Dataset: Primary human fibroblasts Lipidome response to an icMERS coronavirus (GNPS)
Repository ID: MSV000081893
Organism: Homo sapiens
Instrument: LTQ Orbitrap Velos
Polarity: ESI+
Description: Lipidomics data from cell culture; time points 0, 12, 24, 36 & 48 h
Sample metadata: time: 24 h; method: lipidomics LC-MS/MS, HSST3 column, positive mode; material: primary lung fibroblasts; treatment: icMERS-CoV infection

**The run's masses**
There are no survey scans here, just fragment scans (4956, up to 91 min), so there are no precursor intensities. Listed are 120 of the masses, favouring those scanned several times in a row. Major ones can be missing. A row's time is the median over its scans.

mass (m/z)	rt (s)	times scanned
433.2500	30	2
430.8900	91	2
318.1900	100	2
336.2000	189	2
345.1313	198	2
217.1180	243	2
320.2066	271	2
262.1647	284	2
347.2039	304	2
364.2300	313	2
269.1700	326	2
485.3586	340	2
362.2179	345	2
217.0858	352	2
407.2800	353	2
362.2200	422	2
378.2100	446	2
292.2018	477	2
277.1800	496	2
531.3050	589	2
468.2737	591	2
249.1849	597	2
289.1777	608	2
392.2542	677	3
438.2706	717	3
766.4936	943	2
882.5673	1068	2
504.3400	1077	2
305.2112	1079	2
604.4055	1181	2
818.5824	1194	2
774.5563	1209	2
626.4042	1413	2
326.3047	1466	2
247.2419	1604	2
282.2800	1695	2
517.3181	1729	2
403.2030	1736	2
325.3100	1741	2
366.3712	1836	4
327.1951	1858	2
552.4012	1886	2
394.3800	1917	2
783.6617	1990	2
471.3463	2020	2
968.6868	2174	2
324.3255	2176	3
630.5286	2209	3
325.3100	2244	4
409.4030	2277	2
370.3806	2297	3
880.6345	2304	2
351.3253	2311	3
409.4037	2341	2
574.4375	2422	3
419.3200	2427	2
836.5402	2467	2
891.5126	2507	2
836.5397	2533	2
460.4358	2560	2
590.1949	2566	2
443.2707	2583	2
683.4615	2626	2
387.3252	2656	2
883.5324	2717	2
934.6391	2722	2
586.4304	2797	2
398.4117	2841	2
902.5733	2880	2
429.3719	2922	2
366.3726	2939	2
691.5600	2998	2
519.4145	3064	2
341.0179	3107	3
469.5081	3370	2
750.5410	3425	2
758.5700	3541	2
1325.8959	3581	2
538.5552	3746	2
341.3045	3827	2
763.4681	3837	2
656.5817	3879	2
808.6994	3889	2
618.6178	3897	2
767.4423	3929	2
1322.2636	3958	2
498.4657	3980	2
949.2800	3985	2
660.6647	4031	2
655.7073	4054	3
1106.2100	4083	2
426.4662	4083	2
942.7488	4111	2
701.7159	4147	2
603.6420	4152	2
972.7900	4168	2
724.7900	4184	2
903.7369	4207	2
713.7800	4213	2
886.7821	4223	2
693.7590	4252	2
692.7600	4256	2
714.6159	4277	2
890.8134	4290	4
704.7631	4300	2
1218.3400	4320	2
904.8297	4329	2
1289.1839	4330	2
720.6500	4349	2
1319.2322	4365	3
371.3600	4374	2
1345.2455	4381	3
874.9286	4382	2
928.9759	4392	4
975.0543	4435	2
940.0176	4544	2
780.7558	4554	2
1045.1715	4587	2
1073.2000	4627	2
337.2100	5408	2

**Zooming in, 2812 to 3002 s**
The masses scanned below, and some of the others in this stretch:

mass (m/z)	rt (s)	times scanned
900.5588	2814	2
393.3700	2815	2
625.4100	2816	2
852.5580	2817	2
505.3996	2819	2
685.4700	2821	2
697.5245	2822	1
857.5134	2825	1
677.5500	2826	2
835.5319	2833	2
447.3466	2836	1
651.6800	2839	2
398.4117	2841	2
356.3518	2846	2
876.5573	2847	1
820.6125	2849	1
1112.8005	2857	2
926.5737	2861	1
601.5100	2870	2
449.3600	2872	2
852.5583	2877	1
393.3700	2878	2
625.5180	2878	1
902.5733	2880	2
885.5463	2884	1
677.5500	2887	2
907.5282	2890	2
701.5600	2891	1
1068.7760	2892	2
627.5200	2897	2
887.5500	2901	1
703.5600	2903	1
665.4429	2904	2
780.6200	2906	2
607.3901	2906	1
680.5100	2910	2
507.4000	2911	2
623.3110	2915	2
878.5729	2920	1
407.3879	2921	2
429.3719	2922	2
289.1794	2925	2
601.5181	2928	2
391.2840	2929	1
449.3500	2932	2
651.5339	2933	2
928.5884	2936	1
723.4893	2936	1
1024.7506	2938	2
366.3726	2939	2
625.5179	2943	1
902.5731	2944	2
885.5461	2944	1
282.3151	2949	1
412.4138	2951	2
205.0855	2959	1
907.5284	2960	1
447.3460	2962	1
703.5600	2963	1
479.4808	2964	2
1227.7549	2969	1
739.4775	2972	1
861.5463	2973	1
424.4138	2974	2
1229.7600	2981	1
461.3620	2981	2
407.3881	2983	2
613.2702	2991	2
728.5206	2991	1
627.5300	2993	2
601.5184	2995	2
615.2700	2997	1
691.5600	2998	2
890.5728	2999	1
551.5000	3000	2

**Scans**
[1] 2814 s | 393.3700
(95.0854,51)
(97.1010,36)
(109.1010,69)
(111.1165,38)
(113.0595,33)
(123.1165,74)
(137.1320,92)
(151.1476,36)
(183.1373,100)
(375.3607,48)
Losses from the precursor: H2O to 375.3607. Ion formula probably C26H49O2+. Confidence 0.82.

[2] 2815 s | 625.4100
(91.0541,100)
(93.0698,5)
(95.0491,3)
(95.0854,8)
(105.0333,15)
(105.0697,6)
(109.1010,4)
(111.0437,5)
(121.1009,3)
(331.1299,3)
Fragments with one fitting formula: 105.0697 C8H9+, 95.0854 C7H11+, 91.0541 C7H7+. Commonly read as 91.0541 (benzyl or tropylium), though other structures fit. Ranked ion formulas (unconfirmed): C38H57O7+ 0.27.

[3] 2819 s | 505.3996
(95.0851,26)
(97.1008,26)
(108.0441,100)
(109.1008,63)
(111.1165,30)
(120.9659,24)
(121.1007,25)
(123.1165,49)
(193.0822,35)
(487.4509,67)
Fragments with one fitting formula: 123.1165 C9H15+, 111.1165 C8H15+, 109.1008 C8H13+, 97.1008 C7H13+, 95.0851 C7H11+.

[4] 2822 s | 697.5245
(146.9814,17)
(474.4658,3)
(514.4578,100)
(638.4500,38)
[M+Na]+ of SM 32:1;O2, C37H75N2O6P. Confidence 0.97.

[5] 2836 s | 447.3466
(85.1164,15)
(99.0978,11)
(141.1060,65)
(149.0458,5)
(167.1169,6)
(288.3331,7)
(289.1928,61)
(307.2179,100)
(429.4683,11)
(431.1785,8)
Ion formula probably C28H47O4+. This scan alone may not settle the call. Much of the strong signal is not assigned to this ion.

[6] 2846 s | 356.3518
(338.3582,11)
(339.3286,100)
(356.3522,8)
Ion formula C22H46NO2+; adduct and structure open.

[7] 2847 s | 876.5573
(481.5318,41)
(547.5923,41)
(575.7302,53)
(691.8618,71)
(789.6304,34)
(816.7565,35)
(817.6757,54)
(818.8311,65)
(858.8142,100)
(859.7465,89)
Ion formula probably C45H83NO13P+. Much of the strong signal is not assigned to this ion.

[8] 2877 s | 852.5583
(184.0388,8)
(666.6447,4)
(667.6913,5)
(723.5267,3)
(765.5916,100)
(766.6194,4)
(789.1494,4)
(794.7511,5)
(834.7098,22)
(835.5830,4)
Ion formula probably C43H83NO13P+.

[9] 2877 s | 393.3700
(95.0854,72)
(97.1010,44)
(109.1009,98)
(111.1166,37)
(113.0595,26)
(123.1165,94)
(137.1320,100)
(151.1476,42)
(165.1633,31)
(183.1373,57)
Ion formula probably C26H49O2+. Confidence 0.82.

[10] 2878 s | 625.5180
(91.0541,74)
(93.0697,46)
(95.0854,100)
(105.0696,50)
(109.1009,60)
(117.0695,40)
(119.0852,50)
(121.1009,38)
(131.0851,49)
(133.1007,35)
C41H69O4+; most likely C41H70O5 as [M+H-H2O]+. No structure assigned. Confidence 0.98. Likely class: Glycerolipids.

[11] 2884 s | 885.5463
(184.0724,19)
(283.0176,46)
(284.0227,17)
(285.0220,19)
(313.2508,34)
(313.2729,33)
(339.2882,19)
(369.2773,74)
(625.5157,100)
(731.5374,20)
C47H82O13P+; most likely C47H81O13P as [M+H]+. No structure assigned. Confidence 0.95. Likely class: Glycerophospholipids.

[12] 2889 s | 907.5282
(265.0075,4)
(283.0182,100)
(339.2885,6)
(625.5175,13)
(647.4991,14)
C47H81NaO13P+; most likely C47H81O13P as [M+Na]+. No structure assigned. Confidence 0.98. Likely class: Glycerophospholipids.

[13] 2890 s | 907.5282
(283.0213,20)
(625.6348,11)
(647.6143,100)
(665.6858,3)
[M+Na]+ of PI 38:5, C47H81O13P. Another ion of the same compound would help confirm this. Confidence 0.92.

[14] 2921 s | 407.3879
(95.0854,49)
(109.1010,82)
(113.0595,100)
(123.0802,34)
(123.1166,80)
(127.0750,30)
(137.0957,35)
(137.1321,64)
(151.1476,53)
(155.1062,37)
Ion formula C27H51O2+; adduct and structure open. Confidence 0.94.

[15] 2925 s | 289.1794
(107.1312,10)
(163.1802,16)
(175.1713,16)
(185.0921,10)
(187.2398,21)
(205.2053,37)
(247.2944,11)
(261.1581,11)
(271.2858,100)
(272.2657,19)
Ion formula probably C18H25O3+. This scan alone may not settle the call.

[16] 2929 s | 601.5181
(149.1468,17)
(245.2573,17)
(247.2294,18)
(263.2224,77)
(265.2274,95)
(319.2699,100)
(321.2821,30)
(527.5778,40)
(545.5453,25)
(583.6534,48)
Ion formula C39H69O4+; adduct and structure open. This scan alone may not settle the call.

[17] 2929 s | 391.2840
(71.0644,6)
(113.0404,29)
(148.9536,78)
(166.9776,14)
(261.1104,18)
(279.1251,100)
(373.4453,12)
Ion formula probably C24H39O4+. This scan alone may not settle the call. Much of the strong signal is not assigned to this ion.

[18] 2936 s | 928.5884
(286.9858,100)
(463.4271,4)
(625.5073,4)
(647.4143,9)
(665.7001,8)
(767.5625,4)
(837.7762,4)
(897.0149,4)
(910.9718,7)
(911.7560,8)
Ion formula probably C49H87NO13P+. This scan alone may not settle the call.

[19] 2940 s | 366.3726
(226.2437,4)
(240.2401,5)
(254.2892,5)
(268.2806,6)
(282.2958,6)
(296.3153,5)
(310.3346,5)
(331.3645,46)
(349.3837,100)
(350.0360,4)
Ion formula C24H48NO+; adduct and structure open. This scan alone may not settle the call. Much of the strong signal is not assigned to this ion.

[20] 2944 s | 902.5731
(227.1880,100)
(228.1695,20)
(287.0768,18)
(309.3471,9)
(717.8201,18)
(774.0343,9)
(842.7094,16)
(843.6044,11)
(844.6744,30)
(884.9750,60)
Ion formula probably C47H85NO13P+. Another ion of the same compound would help confirm this.

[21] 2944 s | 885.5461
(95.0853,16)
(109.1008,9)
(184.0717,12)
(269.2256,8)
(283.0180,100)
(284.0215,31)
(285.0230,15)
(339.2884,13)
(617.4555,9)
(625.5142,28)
Ion formula probably C47H82O13P+.

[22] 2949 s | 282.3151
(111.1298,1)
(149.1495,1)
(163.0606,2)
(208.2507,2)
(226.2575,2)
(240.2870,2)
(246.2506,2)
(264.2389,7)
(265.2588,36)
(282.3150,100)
Ion formula probably C19H40N+. This scan alone may not settle the call.

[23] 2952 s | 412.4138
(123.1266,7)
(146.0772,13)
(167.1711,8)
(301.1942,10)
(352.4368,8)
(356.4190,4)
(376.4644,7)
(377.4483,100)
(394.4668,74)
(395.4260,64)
Ion formula probably C26H54NO2+. This scan alone may not settle the call. Much of the strong signal is not assigned to this ion.

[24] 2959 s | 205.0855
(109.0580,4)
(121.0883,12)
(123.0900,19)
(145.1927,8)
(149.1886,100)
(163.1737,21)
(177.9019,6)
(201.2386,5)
Ion formula probably C12H13O3+. This scan alone may not settle the call. Much of the strong signal is not assigned to this ion.

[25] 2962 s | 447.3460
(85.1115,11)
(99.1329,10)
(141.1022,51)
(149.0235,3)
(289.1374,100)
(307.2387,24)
Ion formula probably C28H47O4+. This scan alone may not settle the call. Much of the strong signal is not assigned to this ion.

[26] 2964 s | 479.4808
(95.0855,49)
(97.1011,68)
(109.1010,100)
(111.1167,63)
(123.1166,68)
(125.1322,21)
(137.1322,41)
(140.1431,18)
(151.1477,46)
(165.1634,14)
Fragments with one fitting formula: 123.1166 C9H15+, 111.1167 C8H15+, 109.1010 C8H13+, 97.1011 C7H13+, 95.0855 C7H11+.

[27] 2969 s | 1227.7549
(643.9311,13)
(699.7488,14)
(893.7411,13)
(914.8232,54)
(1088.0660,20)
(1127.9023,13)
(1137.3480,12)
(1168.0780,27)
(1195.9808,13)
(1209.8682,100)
Ion formula probably C60H111N2O23+. Another ion of the same compound would help confirm this. Much of the strong signal is not assigned to this ion.

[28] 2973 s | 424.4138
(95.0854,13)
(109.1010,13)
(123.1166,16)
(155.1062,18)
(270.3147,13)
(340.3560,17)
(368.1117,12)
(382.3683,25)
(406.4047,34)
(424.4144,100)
Ion formula C27H54NO2+; adduct and structure open. Confidence 0.98.
Ranked candidates for C27H53NO2 [M+H]+: 0.13 CCCCCCCCCCCCCCCCCCNC(=O)CCCCCCCC=O (in silico) | 0.87 not listed

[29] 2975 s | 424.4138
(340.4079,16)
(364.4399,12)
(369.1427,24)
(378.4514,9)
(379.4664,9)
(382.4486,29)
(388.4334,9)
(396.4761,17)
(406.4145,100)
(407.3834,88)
Ion formula C27H54NO2+; adduct and structure open. This scan alone may not settle the call.

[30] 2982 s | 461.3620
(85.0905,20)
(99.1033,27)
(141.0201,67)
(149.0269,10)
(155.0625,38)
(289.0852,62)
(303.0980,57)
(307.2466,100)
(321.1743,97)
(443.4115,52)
Ion formula C29H49O4+; adduct and structure open. This scan alone may not settle the call. Much of the strong signal is not assigned to this ion.

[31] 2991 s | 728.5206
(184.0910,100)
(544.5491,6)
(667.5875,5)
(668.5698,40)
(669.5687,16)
Ion formula probably C40H75NO8P+. This scan alone may not settle the call. Much of the strong signal is not assigned to this ion.

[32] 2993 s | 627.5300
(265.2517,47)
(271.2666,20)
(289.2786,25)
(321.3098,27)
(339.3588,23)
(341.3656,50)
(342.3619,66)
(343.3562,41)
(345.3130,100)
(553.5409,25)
Ion formula probably C41H71O4+. This scan alone may not settle the call.

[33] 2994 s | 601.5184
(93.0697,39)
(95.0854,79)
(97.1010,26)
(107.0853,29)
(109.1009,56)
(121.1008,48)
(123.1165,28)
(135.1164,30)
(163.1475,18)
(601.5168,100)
C39H69O4+; most likely C39H70O5 as [M+H-H2O]+. No structure assigned. Confidence 0.83.

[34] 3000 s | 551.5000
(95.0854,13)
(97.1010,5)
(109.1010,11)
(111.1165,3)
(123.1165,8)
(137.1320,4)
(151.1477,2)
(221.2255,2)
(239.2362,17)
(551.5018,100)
Ion formula C35H67O4+; adduct and structure open. Confidence 1.00.

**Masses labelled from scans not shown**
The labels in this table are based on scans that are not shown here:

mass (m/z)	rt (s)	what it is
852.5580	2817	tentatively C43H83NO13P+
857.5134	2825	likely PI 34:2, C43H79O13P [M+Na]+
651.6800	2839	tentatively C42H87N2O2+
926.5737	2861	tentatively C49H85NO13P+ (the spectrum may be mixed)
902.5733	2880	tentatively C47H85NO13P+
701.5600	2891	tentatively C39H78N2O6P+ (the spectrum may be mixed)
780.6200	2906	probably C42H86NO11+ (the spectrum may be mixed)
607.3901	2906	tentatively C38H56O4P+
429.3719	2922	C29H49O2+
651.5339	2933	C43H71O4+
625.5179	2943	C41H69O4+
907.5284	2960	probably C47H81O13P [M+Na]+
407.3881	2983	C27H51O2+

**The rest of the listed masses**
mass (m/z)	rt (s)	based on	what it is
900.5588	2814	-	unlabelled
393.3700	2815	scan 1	tentatively C26H49O2+
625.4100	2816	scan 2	unlabelled
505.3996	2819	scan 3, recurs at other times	unlabelled (perhaps background, or a peak's tail)
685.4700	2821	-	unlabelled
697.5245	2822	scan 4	SM 32:1;O2, C37H75N2O6P [M+Na]+
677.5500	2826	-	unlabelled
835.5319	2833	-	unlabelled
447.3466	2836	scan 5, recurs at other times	tentatively C28H47O4+ (the spectrum may be mixed) (perhaps background, or a peak's tail)
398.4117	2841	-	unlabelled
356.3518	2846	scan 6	probably C22H46NO2+
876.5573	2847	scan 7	tentatively C45H83NO13P+ (the spectrum may be mixed)
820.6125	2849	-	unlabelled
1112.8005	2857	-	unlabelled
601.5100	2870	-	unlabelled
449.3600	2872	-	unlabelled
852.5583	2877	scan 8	tentatively C43H83NO13P+
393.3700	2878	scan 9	tentatively C26H49O2+
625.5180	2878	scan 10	probably C41H70O5 [M+H-H2O]+
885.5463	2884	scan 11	probably C47H81O13P [M+H]+
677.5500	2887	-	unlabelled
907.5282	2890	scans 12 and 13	likely PI 38:5, C47H81O13P [M+Na]+
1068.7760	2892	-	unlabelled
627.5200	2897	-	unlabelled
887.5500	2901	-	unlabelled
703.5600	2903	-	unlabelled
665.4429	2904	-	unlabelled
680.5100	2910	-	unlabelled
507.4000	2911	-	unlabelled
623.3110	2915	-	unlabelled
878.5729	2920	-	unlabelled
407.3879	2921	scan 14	C27H51O2+
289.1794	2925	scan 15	tentatively C18H25O3+
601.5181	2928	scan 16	probably C39H69O4+
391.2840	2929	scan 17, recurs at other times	tentatively C24H39O4+ (the spectrum may be mixed) (perhaps background, or a peak's tail)
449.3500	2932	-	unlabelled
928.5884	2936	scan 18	tentatively C49H87NO13P+
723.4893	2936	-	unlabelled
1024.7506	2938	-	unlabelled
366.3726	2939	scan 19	probably C24H48NO+ (the spectrum may be mixed)
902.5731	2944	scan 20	tentatively C47H85NO13P+
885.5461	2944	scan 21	tentatively C47H82O13P+
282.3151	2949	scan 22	tentatively C19H40N+
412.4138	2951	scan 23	tentatively C26H54NO2+ (the spectrum may be mixed)
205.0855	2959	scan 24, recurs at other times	tentatively C12H13O3+ (the spectrum may be mixed) (perhaps background, or a peak's tail)
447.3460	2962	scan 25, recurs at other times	tentatively C28H47O4+ (the spectrum may be mixed) (perhaps background, or a peak's tail)
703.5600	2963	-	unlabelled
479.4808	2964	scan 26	unlabelled
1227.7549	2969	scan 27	tentatively C60H111N2O23+ (the spectrum may be mixed)
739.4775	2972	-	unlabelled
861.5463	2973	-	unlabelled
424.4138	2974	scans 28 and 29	C27H54NO2+
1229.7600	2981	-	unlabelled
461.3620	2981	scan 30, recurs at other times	probably C29H49O4+ (the spectrum may be mixed) (perhaps background, or a peak's tail)
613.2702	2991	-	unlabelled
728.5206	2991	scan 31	tentatively C40H75NO8P+ (the spectrum may be mixed)
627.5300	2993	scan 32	tentatively C41H71O4+
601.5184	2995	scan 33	probably C39H70O5 [M+H-H2O]+
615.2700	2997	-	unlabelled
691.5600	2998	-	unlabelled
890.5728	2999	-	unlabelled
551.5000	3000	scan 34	C35H67O4+